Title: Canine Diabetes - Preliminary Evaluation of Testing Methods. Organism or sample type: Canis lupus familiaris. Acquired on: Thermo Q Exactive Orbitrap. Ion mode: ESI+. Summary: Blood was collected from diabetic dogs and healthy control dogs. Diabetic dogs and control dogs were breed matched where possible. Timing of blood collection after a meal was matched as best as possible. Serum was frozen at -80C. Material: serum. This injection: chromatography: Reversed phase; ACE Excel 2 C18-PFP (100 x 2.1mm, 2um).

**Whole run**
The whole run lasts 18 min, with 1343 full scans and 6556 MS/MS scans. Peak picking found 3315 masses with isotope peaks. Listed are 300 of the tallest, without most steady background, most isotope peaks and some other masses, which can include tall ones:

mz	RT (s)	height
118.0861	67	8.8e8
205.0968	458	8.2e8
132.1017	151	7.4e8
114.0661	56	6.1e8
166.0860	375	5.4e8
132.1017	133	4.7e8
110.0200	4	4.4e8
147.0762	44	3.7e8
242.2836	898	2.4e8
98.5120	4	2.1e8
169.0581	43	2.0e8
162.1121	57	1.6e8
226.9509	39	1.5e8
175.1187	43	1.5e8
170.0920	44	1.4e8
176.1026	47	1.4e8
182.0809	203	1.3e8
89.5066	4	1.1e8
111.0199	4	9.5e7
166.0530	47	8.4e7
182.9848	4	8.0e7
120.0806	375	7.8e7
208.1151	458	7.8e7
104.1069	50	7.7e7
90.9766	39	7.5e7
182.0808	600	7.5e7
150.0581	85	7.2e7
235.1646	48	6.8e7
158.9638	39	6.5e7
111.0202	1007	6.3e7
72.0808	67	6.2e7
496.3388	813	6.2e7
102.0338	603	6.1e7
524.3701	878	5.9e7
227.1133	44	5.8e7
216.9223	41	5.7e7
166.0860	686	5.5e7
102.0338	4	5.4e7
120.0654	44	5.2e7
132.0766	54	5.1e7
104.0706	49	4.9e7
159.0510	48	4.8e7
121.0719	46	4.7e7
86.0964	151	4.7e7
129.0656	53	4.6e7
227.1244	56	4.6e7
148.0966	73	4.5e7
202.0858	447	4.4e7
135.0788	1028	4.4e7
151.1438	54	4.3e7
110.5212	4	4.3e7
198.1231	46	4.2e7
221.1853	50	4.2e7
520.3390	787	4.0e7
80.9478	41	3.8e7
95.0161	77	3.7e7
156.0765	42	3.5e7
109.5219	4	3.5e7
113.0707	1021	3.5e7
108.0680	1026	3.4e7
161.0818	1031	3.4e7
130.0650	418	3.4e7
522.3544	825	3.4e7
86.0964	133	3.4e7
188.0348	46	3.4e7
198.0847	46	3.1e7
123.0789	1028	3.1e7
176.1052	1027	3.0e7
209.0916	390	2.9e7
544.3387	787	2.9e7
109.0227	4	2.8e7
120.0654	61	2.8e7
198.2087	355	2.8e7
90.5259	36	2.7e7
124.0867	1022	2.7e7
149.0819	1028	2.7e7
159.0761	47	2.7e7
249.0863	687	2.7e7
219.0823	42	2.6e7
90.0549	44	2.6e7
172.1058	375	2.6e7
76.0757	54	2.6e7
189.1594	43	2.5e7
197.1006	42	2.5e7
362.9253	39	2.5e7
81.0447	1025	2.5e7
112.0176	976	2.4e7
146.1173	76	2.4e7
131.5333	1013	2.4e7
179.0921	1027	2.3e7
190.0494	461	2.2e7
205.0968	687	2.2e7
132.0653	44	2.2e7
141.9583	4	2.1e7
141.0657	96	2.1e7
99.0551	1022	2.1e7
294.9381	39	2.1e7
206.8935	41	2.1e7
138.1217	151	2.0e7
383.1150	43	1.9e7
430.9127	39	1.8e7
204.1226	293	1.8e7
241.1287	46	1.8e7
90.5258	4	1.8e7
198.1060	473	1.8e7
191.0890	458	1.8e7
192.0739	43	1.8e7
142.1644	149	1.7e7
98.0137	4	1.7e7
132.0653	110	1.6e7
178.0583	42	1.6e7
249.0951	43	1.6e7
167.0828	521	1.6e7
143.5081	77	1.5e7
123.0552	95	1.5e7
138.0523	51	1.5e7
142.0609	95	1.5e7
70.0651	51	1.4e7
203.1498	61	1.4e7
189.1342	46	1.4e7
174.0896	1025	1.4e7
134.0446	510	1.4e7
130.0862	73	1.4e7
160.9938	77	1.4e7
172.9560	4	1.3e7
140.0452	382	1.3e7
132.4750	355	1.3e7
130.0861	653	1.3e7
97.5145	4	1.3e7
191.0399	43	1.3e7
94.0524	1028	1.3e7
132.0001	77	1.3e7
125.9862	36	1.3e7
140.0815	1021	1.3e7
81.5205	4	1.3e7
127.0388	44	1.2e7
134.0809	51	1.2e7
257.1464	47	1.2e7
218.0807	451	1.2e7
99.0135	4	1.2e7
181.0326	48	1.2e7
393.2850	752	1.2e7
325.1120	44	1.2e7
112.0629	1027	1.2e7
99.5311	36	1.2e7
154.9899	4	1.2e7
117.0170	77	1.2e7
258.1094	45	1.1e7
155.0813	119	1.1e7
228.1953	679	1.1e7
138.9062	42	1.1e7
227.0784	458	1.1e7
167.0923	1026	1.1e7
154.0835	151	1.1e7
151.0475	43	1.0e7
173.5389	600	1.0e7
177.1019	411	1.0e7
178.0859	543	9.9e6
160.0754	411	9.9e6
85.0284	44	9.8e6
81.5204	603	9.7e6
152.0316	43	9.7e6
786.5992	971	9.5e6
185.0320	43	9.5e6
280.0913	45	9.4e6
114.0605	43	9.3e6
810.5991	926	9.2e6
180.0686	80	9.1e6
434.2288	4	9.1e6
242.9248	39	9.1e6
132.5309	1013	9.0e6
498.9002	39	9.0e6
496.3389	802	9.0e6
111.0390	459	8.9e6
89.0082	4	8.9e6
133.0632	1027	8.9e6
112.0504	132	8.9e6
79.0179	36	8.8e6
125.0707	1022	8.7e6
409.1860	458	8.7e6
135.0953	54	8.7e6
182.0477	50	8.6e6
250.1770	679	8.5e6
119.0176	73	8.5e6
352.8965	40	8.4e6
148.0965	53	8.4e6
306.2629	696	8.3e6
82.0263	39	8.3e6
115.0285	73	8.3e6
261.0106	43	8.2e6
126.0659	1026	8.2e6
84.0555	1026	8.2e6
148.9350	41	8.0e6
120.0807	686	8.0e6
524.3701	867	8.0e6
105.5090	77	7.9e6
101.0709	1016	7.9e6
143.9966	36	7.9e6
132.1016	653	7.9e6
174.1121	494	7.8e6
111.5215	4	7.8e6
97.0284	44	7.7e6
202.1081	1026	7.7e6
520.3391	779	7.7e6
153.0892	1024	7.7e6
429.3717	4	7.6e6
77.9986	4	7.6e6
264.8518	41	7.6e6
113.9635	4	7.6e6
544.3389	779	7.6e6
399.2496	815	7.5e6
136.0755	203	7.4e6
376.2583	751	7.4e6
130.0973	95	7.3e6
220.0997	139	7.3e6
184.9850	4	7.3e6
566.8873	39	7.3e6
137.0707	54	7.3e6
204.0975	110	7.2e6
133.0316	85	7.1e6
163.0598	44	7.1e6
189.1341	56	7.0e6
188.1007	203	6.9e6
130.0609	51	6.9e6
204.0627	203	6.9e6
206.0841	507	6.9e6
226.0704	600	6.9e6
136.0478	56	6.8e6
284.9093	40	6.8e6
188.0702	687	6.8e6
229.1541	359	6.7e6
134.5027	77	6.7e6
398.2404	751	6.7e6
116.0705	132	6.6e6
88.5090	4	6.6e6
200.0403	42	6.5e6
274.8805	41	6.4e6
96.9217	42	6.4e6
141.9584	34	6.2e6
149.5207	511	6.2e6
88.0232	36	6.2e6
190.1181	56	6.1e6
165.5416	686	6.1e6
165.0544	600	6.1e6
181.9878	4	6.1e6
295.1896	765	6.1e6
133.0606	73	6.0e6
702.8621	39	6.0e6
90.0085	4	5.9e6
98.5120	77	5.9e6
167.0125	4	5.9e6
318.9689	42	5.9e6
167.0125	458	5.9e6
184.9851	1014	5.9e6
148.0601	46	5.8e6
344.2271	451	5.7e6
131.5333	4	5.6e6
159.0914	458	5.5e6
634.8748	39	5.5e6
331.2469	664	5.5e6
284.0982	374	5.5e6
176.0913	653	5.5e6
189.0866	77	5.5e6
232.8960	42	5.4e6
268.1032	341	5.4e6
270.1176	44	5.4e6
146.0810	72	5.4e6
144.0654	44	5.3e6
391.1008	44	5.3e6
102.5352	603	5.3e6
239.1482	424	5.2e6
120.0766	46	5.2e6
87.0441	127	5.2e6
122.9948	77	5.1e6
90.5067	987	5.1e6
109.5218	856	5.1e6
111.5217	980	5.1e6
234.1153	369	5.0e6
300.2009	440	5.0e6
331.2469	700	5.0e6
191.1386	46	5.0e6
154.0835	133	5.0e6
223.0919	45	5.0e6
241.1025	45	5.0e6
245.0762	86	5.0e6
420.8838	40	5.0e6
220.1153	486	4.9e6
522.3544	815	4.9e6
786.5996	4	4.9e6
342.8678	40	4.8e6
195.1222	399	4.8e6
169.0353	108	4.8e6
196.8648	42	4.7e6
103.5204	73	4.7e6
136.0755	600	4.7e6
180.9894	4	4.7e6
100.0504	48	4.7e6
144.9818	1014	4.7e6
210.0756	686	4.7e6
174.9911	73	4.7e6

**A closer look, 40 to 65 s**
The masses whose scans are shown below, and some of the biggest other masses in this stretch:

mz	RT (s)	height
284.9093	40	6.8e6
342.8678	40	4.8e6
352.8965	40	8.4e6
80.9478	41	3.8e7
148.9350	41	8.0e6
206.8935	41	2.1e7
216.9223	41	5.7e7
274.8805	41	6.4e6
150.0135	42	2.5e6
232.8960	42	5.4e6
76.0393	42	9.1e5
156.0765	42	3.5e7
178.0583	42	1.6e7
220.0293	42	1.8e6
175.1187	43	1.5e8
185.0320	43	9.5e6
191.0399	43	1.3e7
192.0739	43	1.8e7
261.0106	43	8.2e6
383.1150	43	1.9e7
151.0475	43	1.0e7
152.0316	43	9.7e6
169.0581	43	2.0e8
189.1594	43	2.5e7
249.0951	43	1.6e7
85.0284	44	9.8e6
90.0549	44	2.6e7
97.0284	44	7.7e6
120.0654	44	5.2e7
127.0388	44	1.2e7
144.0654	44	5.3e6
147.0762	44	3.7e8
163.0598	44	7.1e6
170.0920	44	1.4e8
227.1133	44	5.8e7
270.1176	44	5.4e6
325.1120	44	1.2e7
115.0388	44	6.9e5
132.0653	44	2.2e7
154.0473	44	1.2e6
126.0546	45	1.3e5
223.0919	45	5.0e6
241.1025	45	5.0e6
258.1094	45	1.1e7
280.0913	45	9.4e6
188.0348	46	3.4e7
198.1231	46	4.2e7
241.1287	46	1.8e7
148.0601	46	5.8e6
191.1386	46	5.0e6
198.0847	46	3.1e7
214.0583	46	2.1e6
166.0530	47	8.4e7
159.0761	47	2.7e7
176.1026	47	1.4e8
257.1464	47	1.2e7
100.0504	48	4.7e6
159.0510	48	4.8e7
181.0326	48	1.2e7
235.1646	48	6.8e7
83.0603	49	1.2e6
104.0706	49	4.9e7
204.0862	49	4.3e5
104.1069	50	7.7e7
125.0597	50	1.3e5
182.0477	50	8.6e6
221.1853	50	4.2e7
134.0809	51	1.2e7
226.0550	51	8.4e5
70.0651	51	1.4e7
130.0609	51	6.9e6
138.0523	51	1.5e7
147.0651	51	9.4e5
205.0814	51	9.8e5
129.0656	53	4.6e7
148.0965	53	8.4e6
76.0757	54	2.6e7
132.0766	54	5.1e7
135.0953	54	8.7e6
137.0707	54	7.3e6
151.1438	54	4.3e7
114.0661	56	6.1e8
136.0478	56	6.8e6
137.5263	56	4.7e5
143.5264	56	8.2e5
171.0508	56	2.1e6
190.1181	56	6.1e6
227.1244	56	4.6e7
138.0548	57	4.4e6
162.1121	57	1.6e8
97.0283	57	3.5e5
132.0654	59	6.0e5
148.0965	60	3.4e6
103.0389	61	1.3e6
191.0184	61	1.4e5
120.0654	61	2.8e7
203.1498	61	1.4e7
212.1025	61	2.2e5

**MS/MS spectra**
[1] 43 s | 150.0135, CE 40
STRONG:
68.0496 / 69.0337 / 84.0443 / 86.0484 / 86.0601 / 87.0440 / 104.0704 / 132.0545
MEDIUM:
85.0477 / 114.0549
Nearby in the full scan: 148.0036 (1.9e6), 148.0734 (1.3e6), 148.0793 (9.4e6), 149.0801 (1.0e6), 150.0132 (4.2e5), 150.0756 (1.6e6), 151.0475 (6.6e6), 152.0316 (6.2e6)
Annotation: Reads as inorganic or metal-containing ion. This scan alone may not settle the call. Estimated probability 0.78. The spectrum may be mixed.

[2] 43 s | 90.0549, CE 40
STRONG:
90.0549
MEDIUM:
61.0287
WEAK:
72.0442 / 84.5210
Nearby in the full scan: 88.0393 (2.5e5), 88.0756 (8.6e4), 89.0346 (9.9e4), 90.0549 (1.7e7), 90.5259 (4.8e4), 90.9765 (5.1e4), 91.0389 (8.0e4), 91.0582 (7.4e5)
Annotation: Ion C3H8NO2+, likely [M+H]+ of C3H7NO2; structure open. Estimated probability 0.90.
Structure candidates for C3H7NO2 [M+H]+, most likely first: beta-Alanine, NCCC(=O)O (0.49); aminomethyl acetate, CC(=O)OCN (0.04); other (0.47)
Peak assignments: m/z 90.0549 C3H8NO2+ (precursor); m/z 72.0442 C3H6NO+ loss of H2O; m/z 61.0287 C2H5O2+ loss of CH3N

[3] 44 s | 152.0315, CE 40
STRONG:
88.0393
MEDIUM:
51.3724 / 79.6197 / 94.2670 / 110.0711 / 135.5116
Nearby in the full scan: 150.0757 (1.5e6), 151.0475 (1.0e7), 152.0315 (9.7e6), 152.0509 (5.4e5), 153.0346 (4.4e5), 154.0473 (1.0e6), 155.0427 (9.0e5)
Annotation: The ion is C5H7NNaO3+. Another ion of the same compound would help confirm this. Estimated probability 0.98.
Peak assignments: m/z 88.0393 C3H6NO2+ loss of C2HNaO

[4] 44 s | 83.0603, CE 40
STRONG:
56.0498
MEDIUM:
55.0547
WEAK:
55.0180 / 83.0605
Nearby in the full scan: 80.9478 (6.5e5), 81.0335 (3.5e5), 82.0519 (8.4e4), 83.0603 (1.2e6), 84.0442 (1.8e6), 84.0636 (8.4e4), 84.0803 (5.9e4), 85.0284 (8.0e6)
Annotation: The ion is C4H7N2+. May be an in-source fragment. Estimated probability 1.00.
Peak assignments: m/z 83.0605 C4H7N2+ (precursor); m/z 56.0498 C3H6N+ loss of HCN

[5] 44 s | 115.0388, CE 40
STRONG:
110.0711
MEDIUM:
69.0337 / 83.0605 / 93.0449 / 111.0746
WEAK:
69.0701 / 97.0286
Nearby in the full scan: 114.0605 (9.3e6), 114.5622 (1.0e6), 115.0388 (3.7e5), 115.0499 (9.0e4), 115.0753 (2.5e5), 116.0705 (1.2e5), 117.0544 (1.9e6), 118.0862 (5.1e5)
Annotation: Tentative composition C5H7O3+. Some main peaks are unassigned, so the spectrum may be mixed. The spectrum may be mixed.

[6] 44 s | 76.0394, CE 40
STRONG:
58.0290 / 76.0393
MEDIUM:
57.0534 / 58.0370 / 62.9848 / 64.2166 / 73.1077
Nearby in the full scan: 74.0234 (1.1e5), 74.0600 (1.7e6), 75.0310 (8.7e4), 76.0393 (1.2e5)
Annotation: Tentative composition C2H6NO2+. Estimated probability 0.74.
Structure candidates for C2H5NO2 [M+H]+, most likely first: Glycine, NCC(=O)O (0.34); 2-hydroxyacetamide, NC(=O)CO (0.06); Methyl carbamate, COC(N)=O (0.03); other (0.57)
Peak assignments: m/z 76.0393 C2H6NO2+ (precursor); m/z 58.0290 C2H4NO+ loss of H2O

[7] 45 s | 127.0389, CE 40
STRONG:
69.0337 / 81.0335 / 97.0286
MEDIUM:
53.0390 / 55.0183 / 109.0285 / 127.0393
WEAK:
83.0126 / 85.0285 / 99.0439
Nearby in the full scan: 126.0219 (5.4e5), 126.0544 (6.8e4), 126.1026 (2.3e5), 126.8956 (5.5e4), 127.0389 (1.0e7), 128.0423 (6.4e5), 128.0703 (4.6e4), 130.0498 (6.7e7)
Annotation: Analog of Vanillin (COc1cc(C=O)ccc1O); mass difference -26.0157, -C2H2. Formula C6H6O3, [M+H]+. Likely change: C2H2 fewer. Treat the relationship as a lead only.
Peak assignments: m/z 127.0393 C6H7O3+ (precursor); m/z 109.0285 C6H5O2+ loss of H2O; m/z 99.0439 C5H7O2+ loss of CO; m/z 97.0286 C5H5O2+ loss of CH2O; m/z 85.0285 C4H5O2+ loss of C2H2O; m/z 83.0126 C4H3O2+ loss of C2H4O; m/z 81.0335 C5H5O+ loss of CH2O2; m/z 69.0337 C4H5O+ loss of C2H2O2; m/z 55.0183 C3H3O+ loss of C3H4O2; m/z 53.0390 C4H5+ loss of C2H2O3

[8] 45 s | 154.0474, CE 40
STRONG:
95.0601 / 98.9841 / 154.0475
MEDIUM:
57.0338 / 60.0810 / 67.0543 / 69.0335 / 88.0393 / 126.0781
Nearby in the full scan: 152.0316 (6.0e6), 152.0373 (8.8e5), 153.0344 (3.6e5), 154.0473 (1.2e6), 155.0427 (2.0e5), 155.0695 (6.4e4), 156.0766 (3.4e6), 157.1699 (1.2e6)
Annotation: Tentative composition C5H9NNaO3+. Another ion of the same compound would help confirm this. Some main peaks are unassigned, so the spectrum may be mixed.

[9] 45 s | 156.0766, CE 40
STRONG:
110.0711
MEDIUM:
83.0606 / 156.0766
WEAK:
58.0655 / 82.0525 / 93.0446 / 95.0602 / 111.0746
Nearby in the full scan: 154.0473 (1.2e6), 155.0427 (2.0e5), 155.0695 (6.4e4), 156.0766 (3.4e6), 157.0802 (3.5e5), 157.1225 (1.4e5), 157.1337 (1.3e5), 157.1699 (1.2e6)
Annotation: C6H9N3O2, seen as [M+H]+. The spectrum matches histidine, NC(Cc1cnc[nH]1)C(=O)O (MSI level 2). No standard was run, so an isomer is possible.
Peak assignments: m/z 156.0766 C6H10N3O2+ (precursor); m/z 110.0711 C5H8N3+ histidine immonium; m/z 95.0602 C5H7N2+ loss of CH3NO2; m/z 93.0446 C5H5N2+ loss of CH5NO2; m/z 83.0606 C4H7N2+ from *Cc1cnc[nH]1

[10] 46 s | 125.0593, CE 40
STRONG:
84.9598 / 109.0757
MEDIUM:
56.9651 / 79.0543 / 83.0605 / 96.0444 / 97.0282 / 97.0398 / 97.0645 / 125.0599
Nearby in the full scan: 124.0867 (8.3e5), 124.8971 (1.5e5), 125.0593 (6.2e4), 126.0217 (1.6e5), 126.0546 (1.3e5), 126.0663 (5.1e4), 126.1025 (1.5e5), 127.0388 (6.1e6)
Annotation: Tentative composition C7H9O2+. Some main peaks are unassigned, so the spectrum may be mixed. The spectrum may be mixed.

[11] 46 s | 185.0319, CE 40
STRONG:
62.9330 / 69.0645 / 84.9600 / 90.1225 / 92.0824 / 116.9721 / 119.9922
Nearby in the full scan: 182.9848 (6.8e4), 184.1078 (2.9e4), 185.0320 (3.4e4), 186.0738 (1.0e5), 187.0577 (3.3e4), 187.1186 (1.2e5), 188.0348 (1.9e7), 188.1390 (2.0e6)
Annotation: The ion is C5H10KN2O3+. Another ion of the same compound would help confirm this. Some main peaks are unassigned, so the spectrum may be mixed.

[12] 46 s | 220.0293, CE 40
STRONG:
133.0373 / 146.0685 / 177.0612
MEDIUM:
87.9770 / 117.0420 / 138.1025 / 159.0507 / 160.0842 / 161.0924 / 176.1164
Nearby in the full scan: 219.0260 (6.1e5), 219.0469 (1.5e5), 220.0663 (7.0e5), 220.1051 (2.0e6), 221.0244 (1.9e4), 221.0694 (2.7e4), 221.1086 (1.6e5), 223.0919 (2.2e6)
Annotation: No confident formula. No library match. The spectrum may be mixed.

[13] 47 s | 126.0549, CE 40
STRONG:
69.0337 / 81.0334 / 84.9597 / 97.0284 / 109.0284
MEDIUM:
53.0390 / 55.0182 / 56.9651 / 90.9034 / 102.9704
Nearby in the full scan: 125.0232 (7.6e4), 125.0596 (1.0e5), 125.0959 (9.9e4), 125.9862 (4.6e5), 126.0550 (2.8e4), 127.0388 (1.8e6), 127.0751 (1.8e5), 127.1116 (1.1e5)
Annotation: The ion is C6H8NO2+. Estimated probability 0.98.
Peak assignments: m/z 109.0284 C6H5O2+ loss of NH3; m/z 97.0284 C5H5O2+ loss of CH3N; m/z 81.0334 C5H5O+ loss of CH3NO; m/z 69.0337 C4H5O+ loss of C2H3NO; m/z 55.0182 C3H3O+ loss of C3H5NO; m/z 53.0390 C4H5+ loss of C2H3NO2

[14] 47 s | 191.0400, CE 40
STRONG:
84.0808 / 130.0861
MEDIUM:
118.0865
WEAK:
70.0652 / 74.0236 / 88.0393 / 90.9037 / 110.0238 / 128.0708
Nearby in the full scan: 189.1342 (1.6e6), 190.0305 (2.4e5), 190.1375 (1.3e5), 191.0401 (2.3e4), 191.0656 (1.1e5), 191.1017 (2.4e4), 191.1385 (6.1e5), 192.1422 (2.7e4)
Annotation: Comes out with scan 11, and together they fit one molecule, C5H10N2O3, as [M+K]+ there and [M+2Na-H]+ here. Without that clue: No confident formula. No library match. The spectrum may be mixed.

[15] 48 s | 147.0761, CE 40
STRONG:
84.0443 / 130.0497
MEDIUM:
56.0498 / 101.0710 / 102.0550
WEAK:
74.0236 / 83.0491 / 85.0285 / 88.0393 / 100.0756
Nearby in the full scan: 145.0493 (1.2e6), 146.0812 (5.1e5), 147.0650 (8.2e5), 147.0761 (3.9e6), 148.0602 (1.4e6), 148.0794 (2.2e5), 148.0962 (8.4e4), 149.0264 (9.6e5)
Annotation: Elutes with scan 11, and the two masses fit one molecule, C5H10N2O3, as [M+K]+ there and [M+H]+ here. Glutamine, C5H10N2O3, [M+H]+, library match (level 2). SMILES N=C(O)CCC(N)C(=O)O.
Peak assignments: m/z 130.0497 C5H8NO3+ loss of NH3; m/z 102.0550 C4H8NO2+ loss of CH3NO; m/z 101.0710 C4H9N2O+ loss of CH2O2; m/z 85.0285 C4H5O2+ loss of CH6N2O; m/z 84.0443 C4H6NO+ loss of CH5NO2; m/z 56.0498 C3H6N+ loss of C2H5NO3

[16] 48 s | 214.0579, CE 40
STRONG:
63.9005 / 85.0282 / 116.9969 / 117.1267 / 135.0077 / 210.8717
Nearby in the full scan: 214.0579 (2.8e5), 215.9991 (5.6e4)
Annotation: Tentatively Citrulline, NC(=O)NCCCC(N)C(=O)O or a related isomer (C6H13N3O3, [M+K]+). Estimated probability 0.69. Class: Carboxylic acids and derivatives. Another ion of the same compound would help confirm this.
Peak assignments: m/z 116.9969 C5H4KN+•; m/z 85.0282 C4H5O2+

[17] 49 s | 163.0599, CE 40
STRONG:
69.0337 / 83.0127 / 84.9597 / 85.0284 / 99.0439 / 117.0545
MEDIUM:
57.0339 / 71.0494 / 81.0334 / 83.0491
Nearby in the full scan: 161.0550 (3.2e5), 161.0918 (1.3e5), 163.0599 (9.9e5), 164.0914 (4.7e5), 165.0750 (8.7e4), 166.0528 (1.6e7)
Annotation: The ion is C6H11O5+. Estimated probability 1.00.
Peak assignments: m/z 117.0545 C5H9O3+ loss of CH2O2; m/z 99.0439 C5H7O2+ loss of CH2O2 + H2O; m/z 85.0284 C4H5O2+ loss of C2H6O3; m/z 83.0491 C5H7O+ loss of CH4O4; m/z 83.0127 C4H3O2+; m/z 81.0334 C5H5O+; m/z 71.0494 C4H7O+ loss of C2H4O4; m/z 69.0337 C4H5O+ loss of C2H6O4; m/z 57.0339 C3H5O+

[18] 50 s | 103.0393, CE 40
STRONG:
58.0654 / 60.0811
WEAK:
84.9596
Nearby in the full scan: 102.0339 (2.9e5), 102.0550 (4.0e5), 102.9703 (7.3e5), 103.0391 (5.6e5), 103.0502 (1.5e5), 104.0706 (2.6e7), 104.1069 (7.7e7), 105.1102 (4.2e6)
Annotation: No confident formula. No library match. The spectrum may be mixed.

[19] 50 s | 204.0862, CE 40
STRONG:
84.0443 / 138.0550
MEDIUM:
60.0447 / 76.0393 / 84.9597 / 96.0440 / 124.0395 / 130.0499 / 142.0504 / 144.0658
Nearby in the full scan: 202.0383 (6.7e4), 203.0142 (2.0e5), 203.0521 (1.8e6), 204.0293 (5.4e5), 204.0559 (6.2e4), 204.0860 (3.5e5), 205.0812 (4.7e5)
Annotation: Likely N-acetylglucosamine, CC(=O)NC1C(O)OC(CO)C(O)C1O or a close isomer (C8H15NO6, [M+H-H2O]+). Estimated probability 0.82. The spectrum may be mixed.
Structure candidates, most likely first: N-acetylglucosamine, CC(=O)NC1C(O)OC(CO)C(O)C1O as [M+H-H2O]+ (0.48); CC1=NC2C(O1)OC(CO)C(O)C2O as [M+H]+ (0.09); N-Acetyl-D-Mannosamine, CC(=O)NC(C=O)C(O)C(O)C(O)CO as [M+H-H2O]+ (0.08); other (0.35)
Peak assignments: m/z 144.0658 C6H10NO3+ loss of C2H4O2; m/z 142.0504 C6H8NO3+ loss of C2H6O2; m/z 138.0550 C7H8NO2+; m/z 130.0499 C5H8NO3+ loss of C3H6O2; m/z 124.0395 C6H6NO2+; m/z 96.0440 C5H6NO+; m/z 84.0443 C4H6NO+; m/z 76.0393 C2H6NO2+; m/z 60.0447 C2H6NO+

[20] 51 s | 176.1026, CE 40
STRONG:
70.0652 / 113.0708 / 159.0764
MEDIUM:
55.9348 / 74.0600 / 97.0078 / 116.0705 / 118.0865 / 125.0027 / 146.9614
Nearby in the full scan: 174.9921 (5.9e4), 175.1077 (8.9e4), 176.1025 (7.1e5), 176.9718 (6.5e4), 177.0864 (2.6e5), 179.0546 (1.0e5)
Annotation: Comes out with scan 16, and the two masses fit one molecule, C6H13N3O3, as [M+K]+ there and [M+H]+ here. Tentative: Citrulline (C6H13N3O3, [M+H]+), NC(=O)NCCCC(N)C(=O)O, or a close isomer.
Peak assignments: m/z 159.0764 C6H11N2O3+ loss of NH3; m/z 116.0705 C5H10NO2+ loss of CH4N2O; m/z 113.0708 C5H9N2O+ loss of CH5NO2; m/z 70.0652 C4H8N+

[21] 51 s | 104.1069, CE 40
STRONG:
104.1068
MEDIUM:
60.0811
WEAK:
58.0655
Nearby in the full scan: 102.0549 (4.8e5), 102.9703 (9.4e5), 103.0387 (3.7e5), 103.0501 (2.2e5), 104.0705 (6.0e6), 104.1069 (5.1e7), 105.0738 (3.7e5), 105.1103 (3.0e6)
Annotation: Best structure, with high confidence: Choline, C[N+](C)(C)CCO (C5H14NO, [M]+). Estimated probability 0.93.
Structure candidates for C5H14NO [M]+, most likely first: Choline, C[N+](C)(C)CCO (0.93); other (0.07)
Peak assignments: m/z 104.1068 C5H14NO+ (precursor); m/z 60.0811 C3H10N+ protonated trimethylamine; m/z 58.0655 C3H8N+ dimethyliminium

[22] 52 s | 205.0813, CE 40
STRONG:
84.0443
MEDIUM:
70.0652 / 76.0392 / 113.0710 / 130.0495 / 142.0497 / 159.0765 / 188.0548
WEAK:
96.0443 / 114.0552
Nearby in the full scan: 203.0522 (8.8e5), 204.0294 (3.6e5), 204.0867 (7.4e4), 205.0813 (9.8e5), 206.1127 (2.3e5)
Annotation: Tentative: Glutamylglycine (C7H12N2O5, [M+H]+), NC(CCC(=O)NCC(=O)O)C(=O)O, or a close isomer.
Peak assignments: m/z 188.0548 C7H10NO5+ loss of NH3; m/z 159.0765 C6H11N2O3+ loss of CH2O2; m/z 142.0497 C6H8NO3+ loss of CH5NO2; m/z 130.0495 C5H8NO3+ loss of C2H5NO2; m/z 114.0552 C5H8NO2+ loss of C2H5NO3; m/z 96.0443 C5H6NO+; m/z 84.0443 C4H6NO+; m/z 76.0392 C2H6NO2+

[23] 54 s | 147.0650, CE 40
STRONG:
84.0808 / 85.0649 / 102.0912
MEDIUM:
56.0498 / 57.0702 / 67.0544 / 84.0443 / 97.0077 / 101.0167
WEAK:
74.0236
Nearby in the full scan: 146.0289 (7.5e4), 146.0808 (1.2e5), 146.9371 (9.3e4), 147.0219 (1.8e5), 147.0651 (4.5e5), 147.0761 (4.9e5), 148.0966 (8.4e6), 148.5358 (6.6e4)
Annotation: No confident formula. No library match. The spectrum may be mixed.

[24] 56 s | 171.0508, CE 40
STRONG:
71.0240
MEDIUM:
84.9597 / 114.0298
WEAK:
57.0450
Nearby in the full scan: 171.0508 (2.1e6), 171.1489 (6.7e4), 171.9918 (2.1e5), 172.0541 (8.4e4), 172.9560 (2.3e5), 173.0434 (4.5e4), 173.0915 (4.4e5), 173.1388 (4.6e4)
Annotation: Ion C5H7N4O3+, likely [M+H]+ of C5H6N4O3; structure open. Estimated probability 0.86.
Peak assignments: m/z 114.0298 C3H4N3O2+ loss of C2H3NO; m/z 71.0240 C2H3N2O+

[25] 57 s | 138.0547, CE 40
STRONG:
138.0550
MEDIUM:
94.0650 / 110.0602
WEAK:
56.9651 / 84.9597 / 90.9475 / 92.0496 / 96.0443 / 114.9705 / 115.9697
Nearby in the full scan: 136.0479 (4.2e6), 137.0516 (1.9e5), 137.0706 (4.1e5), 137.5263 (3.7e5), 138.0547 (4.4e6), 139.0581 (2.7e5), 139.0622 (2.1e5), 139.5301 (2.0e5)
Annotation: The ion is C7H8NO2+. Estimated probability 1.00.
Peak assignments: m/z 138.0550 C7H8NO2+ (precursor); m/z 110.0602 C6H8NO+ loss of CO; m/z 96.0443 C5H6NO+ loss of C2H2O; m/z 94.0650 C6H8N+ loss of CO2; m/z 92.0496 C6H6N+ loss of CH2O2

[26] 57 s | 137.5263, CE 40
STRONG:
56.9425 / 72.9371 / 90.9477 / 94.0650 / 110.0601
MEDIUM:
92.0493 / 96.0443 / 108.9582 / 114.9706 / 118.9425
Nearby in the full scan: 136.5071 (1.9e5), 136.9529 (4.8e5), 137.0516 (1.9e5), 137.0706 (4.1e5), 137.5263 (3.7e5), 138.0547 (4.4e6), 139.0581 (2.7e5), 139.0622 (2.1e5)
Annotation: No confident formula. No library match. The spectrum may be mixed.

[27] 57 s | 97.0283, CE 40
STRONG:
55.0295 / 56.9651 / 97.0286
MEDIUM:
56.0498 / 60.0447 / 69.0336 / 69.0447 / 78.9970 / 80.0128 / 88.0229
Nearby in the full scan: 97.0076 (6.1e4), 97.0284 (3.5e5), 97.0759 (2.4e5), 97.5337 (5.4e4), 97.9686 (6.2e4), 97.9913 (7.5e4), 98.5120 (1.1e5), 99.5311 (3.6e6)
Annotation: The ion is C5H5O2+. Another ion of the same compound would help confirm this. The spectrum may be mixed.

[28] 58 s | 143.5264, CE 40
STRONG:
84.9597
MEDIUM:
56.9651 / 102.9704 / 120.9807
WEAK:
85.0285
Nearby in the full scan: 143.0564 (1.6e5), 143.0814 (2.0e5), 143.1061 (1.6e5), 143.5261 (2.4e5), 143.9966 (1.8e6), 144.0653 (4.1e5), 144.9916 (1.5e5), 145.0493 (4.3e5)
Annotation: Reads as inorganic or metal-containing ion. Estimated probability 0.80. The spectrum may be mixed.

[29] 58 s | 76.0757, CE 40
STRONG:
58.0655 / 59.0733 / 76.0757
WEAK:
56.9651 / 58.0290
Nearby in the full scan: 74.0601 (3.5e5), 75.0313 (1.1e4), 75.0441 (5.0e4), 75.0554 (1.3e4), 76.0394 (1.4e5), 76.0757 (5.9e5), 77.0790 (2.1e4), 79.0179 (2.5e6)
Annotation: Likely Trimethylamine N-oxide, C[N+](C)(C)[O-] (C3H9NO, [M+H]+). Estimated probability 0.77.
Structure candidates for C3H9NO [M+H]+, most likely first: Trimethylamine N-oxide, C[N+](C)(C)[O-] (0.77); other (0.23)
Peak assignments: m/z 76.0757 C3H10NO+ (precursor); m/z 58.0655 C3H8N+ loss of H2O

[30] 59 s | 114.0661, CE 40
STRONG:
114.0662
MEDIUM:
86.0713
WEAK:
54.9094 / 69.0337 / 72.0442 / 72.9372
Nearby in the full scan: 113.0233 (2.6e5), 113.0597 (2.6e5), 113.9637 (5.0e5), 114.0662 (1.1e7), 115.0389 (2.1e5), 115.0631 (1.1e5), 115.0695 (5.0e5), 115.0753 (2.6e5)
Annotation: The ion is C4H8N3O+. May be an in-source fragment. Estimated probability 1.00.
Peak assignments: m/z 114.0662 C4H8N3O+ (precursor); m/z 86.0713 C3H8N3+ loss of CO; m/z 72.0442 C3H6NO+ loss of CH2N2

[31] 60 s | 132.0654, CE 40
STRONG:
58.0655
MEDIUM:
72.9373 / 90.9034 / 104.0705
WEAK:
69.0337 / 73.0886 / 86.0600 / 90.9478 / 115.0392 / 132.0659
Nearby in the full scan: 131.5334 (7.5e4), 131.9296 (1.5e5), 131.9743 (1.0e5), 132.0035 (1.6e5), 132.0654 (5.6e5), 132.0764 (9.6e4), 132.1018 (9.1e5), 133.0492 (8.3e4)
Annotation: Ion C5H10NO3+, likely [M+H]+ of C5H9NO3; structure open. Estimated probability 0.75. The spectrum may be mixed.
Peak assignments: m/z 132.0659 C5H10NO3+ (precursor); m/z 115.0392 C5H7O3+ loss of NH3; m/z 104.0705 C4H10NO2+ loss of CO; m/z 86.0600 C4H8NO+ loss of CH2O2; m/z 69.0337 C4H5O+ loss of CH5NO2; m/z 58.0655 C3H8N+ loss of C2H2O3

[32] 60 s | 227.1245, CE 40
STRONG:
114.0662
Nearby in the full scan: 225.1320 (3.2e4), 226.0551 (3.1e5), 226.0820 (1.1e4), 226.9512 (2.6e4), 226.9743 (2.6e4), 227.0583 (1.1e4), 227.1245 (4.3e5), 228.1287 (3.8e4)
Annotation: Comes out with scan 30, and together they fit one molecule, C4H7N3O, as [M+H]+ there and [2M+H]+ here. So this ion is probably C8H15N6O2+.
Peak assignments: m/z 114.0662 C4H8N3O+

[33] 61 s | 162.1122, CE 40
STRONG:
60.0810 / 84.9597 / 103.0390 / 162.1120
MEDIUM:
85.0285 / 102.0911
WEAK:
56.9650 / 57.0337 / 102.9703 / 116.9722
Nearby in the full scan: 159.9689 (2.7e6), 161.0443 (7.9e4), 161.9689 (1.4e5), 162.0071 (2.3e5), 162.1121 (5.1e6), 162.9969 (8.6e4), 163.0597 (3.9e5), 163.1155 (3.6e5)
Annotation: The ion is C7H16NO3+. Estimated probability 1.00.
Peak assignments: m/z 162.1120 C7H16NO3+ (precursor); m/z 103.0390 C4H7O3+ loss of C3H9N; m/z 102.0911 C5H12NO+ loss of C2H4O2; m/z 85.0285 C4H5O2+; m/z 60.0810 C3H10N+; m/z 57.0337 C3H5O+

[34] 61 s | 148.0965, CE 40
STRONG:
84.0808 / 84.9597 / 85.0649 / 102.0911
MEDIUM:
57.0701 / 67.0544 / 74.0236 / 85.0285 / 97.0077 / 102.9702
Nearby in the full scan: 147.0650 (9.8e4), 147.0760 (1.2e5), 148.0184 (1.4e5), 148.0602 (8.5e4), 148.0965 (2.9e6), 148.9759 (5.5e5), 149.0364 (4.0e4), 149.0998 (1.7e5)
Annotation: The ion is C6H14NO3+. Estimated probability 1.00.
Peak assignments: m/z 102.0911 C5H12NO+ loss of CH2O2; m/z 85.0649 C5H9O+ loss of CH5NO2; m/z 85.0285 C4H5O2+; m/z 84.0808 C5H10N+ loss of CH2O2 + H2O; m/z 74.0236 C2H4NO2+ loss of C4H10O; m/z 67.0544 C5H7+; m/z 57.0701 C4H9+ loss of C2H5NO3

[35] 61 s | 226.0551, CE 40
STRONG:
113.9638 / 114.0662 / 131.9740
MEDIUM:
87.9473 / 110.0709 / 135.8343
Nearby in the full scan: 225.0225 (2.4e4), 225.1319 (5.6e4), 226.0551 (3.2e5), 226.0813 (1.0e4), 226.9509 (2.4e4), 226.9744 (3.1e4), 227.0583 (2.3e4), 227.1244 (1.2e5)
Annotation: No confident formula. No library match.

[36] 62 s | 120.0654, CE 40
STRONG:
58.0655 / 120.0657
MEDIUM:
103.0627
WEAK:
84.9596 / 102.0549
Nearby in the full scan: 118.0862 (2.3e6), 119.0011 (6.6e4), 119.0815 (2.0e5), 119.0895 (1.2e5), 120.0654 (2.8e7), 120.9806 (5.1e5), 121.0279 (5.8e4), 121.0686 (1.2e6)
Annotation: The ion is C4H10NO3+. Estimated probability 1.00.
Structure candidates for C4H9NO3 [M+H]+, most likely first: 2-hydroxy-N,N-dimethyl-2-oxoethanamine oxide, C[N+](C)([O-])CC(=O)O (in silico) (0.07); 2-[hydroxy(methyl)amino]propanoic acid, CC(C(=O)O)N(C)O (in silico) (0.04); other (0.89)
Peak assignments: m/z 120.0657 C4H10NO3+ (precursor); m/z 102.0549 C4H8NO2+ loss of H2O; m/z 58.0655 C3H8N+ loss of CH2O3

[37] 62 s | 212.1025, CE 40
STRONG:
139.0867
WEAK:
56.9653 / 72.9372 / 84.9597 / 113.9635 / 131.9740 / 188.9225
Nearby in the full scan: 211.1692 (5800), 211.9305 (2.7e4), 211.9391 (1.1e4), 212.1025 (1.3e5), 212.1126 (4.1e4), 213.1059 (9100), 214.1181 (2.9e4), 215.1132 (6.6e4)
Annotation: Tentative composition C9H14N3O3+. Estimated probability 0.51.
Peak assignments: m/z 139.0867 C7H11N2O+ loss of C2H3NO2

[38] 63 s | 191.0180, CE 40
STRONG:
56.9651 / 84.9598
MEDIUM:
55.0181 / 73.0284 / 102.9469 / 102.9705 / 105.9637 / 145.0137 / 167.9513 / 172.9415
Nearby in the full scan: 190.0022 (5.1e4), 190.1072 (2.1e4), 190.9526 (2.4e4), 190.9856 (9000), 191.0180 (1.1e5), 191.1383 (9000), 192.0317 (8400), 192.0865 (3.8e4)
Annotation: Reads as inorganic or metal-containing ion. Estimated probability 0.80.

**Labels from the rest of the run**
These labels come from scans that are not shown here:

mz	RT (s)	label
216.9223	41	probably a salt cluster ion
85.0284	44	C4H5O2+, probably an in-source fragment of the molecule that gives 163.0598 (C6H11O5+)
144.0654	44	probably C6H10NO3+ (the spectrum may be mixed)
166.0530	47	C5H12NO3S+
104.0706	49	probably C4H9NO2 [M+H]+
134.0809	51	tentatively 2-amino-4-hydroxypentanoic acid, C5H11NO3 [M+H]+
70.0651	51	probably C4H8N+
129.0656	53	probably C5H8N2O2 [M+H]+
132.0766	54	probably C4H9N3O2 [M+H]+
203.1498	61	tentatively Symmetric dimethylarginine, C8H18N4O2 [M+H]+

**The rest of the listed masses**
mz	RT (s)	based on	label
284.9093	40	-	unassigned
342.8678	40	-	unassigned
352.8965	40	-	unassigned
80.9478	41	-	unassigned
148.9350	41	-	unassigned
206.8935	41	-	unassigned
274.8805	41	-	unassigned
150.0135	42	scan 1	probably an inorganic or metal-containing ion
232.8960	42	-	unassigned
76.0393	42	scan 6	tentatively C2H6NO2+
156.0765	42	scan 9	putatively histidine, C6H9N3O2 [M+H]+
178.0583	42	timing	probably [M+Na]+ of the molecule that gives 156.0765 (putatively histidine)
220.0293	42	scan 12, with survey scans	probably an isotope peak of 219.0260
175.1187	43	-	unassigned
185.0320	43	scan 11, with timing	probably [M+K]+ of the molecule that gives 147.0762 (putatively Glutamine)
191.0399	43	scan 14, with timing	probably [M+2Na-H]+ of the molecule that gives 147.0762 (putatively Glutamine)
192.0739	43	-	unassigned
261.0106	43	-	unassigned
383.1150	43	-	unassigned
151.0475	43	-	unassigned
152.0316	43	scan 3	probably C5H7NNaO3+
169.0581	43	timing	probably [M+Na]+ of the molecule that gives 147.0762 (putatively Glutamine)
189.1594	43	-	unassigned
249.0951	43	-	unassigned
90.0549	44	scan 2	probably C3H7NO2 [M+H]+
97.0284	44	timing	probably [M+H-H2O]+ of the molecule that gives 115.0388 (tentatively C5H6O3)
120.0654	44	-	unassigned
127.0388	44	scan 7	probably C6H6O3 [M+H]+
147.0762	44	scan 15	putatively Glutamine, C5H10N2O3 [M+H]+
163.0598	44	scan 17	C6H11O5+
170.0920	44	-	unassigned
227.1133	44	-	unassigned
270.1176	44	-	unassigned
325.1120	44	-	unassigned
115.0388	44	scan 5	tentatively C5H7O3+ (the spectrum may be mixed), which with 132.0653 and 97.0284 fits [M+H]+ of C5H6O3
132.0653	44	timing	probably [M+NH4]+ of the molecule that gives 115.0388 (tentatively C5H6O3)
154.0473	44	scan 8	tentatively C5H9NNaO3+ (the spectrum may be mixed)
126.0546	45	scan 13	C6H8NO2+
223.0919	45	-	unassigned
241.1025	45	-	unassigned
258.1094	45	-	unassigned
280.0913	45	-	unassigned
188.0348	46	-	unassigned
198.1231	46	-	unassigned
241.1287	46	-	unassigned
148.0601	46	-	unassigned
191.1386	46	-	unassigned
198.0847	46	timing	probably [M+Na]+ of the molecule that gives 176.1026 (tentatively Citrulline or an isomer)
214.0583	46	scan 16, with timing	probably [M+K]+ of the molecule that gives 176.1026 (tentatively Citrulline or an isomer)
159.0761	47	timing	probably [M+H-NH3]+ of the molecule that gives 176.1026 (tentatively Citrulline or an isomer)
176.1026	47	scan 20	tentatively Citrulline or an isomer, C6H13N3O3 [M+H]+
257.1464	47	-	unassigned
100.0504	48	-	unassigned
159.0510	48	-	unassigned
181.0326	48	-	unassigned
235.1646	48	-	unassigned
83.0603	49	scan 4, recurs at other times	C4H7N2+ (perhaps background, or a peak's tail)
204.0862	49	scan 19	likely N-acetylglucosamine or an isomer, C8H15NO6 [M+H-H2O]+ (the spectrum may be mixed)
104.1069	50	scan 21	Choline, C5H14NO [M]+
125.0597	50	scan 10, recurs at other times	tentatively C7H9O2+ (the spectrum may be mixed) (perhaps background, or a peak's tail)
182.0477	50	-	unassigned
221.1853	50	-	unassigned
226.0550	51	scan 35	unassigned
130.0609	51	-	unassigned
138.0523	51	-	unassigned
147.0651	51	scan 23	unassigned
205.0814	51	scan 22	tentatively Glutamylglycine or an isomer, C7H12N2O5 [M+H]+
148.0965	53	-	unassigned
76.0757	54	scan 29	likely Trimethylamine N-oxide, C3H9NO [M+H]+
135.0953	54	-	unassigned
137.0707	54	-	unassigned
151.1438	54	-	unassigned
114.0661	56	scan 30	C4H8N3O+, which with 136.0478 and 227.1244 fits [M+H]+ of C4H7N3O
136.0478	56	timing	probably [M+Na]+ of the molecule that gives 114.0661 (C4H7N3O)
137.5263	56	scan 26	unassigned
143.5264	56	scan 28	probably an inorganic or metal-containing ion
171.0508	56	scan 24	probably C5H6N4O3 [M+H]+
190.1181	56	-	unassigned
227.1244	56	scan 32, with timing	probably [2M+H]+ of the molecule that gives 114.0661 (C4H7N3O)
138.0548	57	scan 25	C7H8NO2+
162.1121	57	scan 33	C7H16NO3+
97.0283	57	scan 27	probably C5H5O2+ (the spectrum may be mixed)
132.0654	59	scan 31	probably C5H9NO3 [M+H]+ (the spectrum may be mixed)
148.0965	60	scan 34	C6H14NO3+
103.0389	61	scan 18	unassigned
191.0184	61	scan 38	probably an inorganic or metal-containing ion
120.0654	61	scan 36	C4H10NO3+
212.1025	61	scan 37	tentatively C9H14N3O3+

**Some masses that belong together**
- At 42 s, 2 masses probably come from one molecule, putatively histidine (C6H9N3O2): 156.0765 [M+H]+ and 178.0583 [M+Na]+.
- At 44 s, 4 masses probably come from one molecule, putatively Glutamine (C5H10N2O3): 147.0762 [M+H]+, 169.0581 [M+Na]+, 185.0320 [M+K]+ and 191.0399 [M+2Na-H]+.
- At 44 s, 3 masses probably come from one molecule, C5H6O3: 115.0388 [M+H]+, 132.0653 [M+NH4]+ and 97.0284 [M+H-H2O]+.
- At 47 s, 4 masses probably come from one molecule, tentatively Citrulline or an isomer (C6H13N3O3): 176.1026 [M+H]+, 198.0847 [M+Na]+, 214.0583 [M+K]+ and 159.0761 [M+H-NH3]+.
- At 56 s, 3 masses probably come from one molecule, C4H7N3O: 114.0661 [M+H]+, 136.0478 [M+Na]+ and 227.1244 [2M+H]+.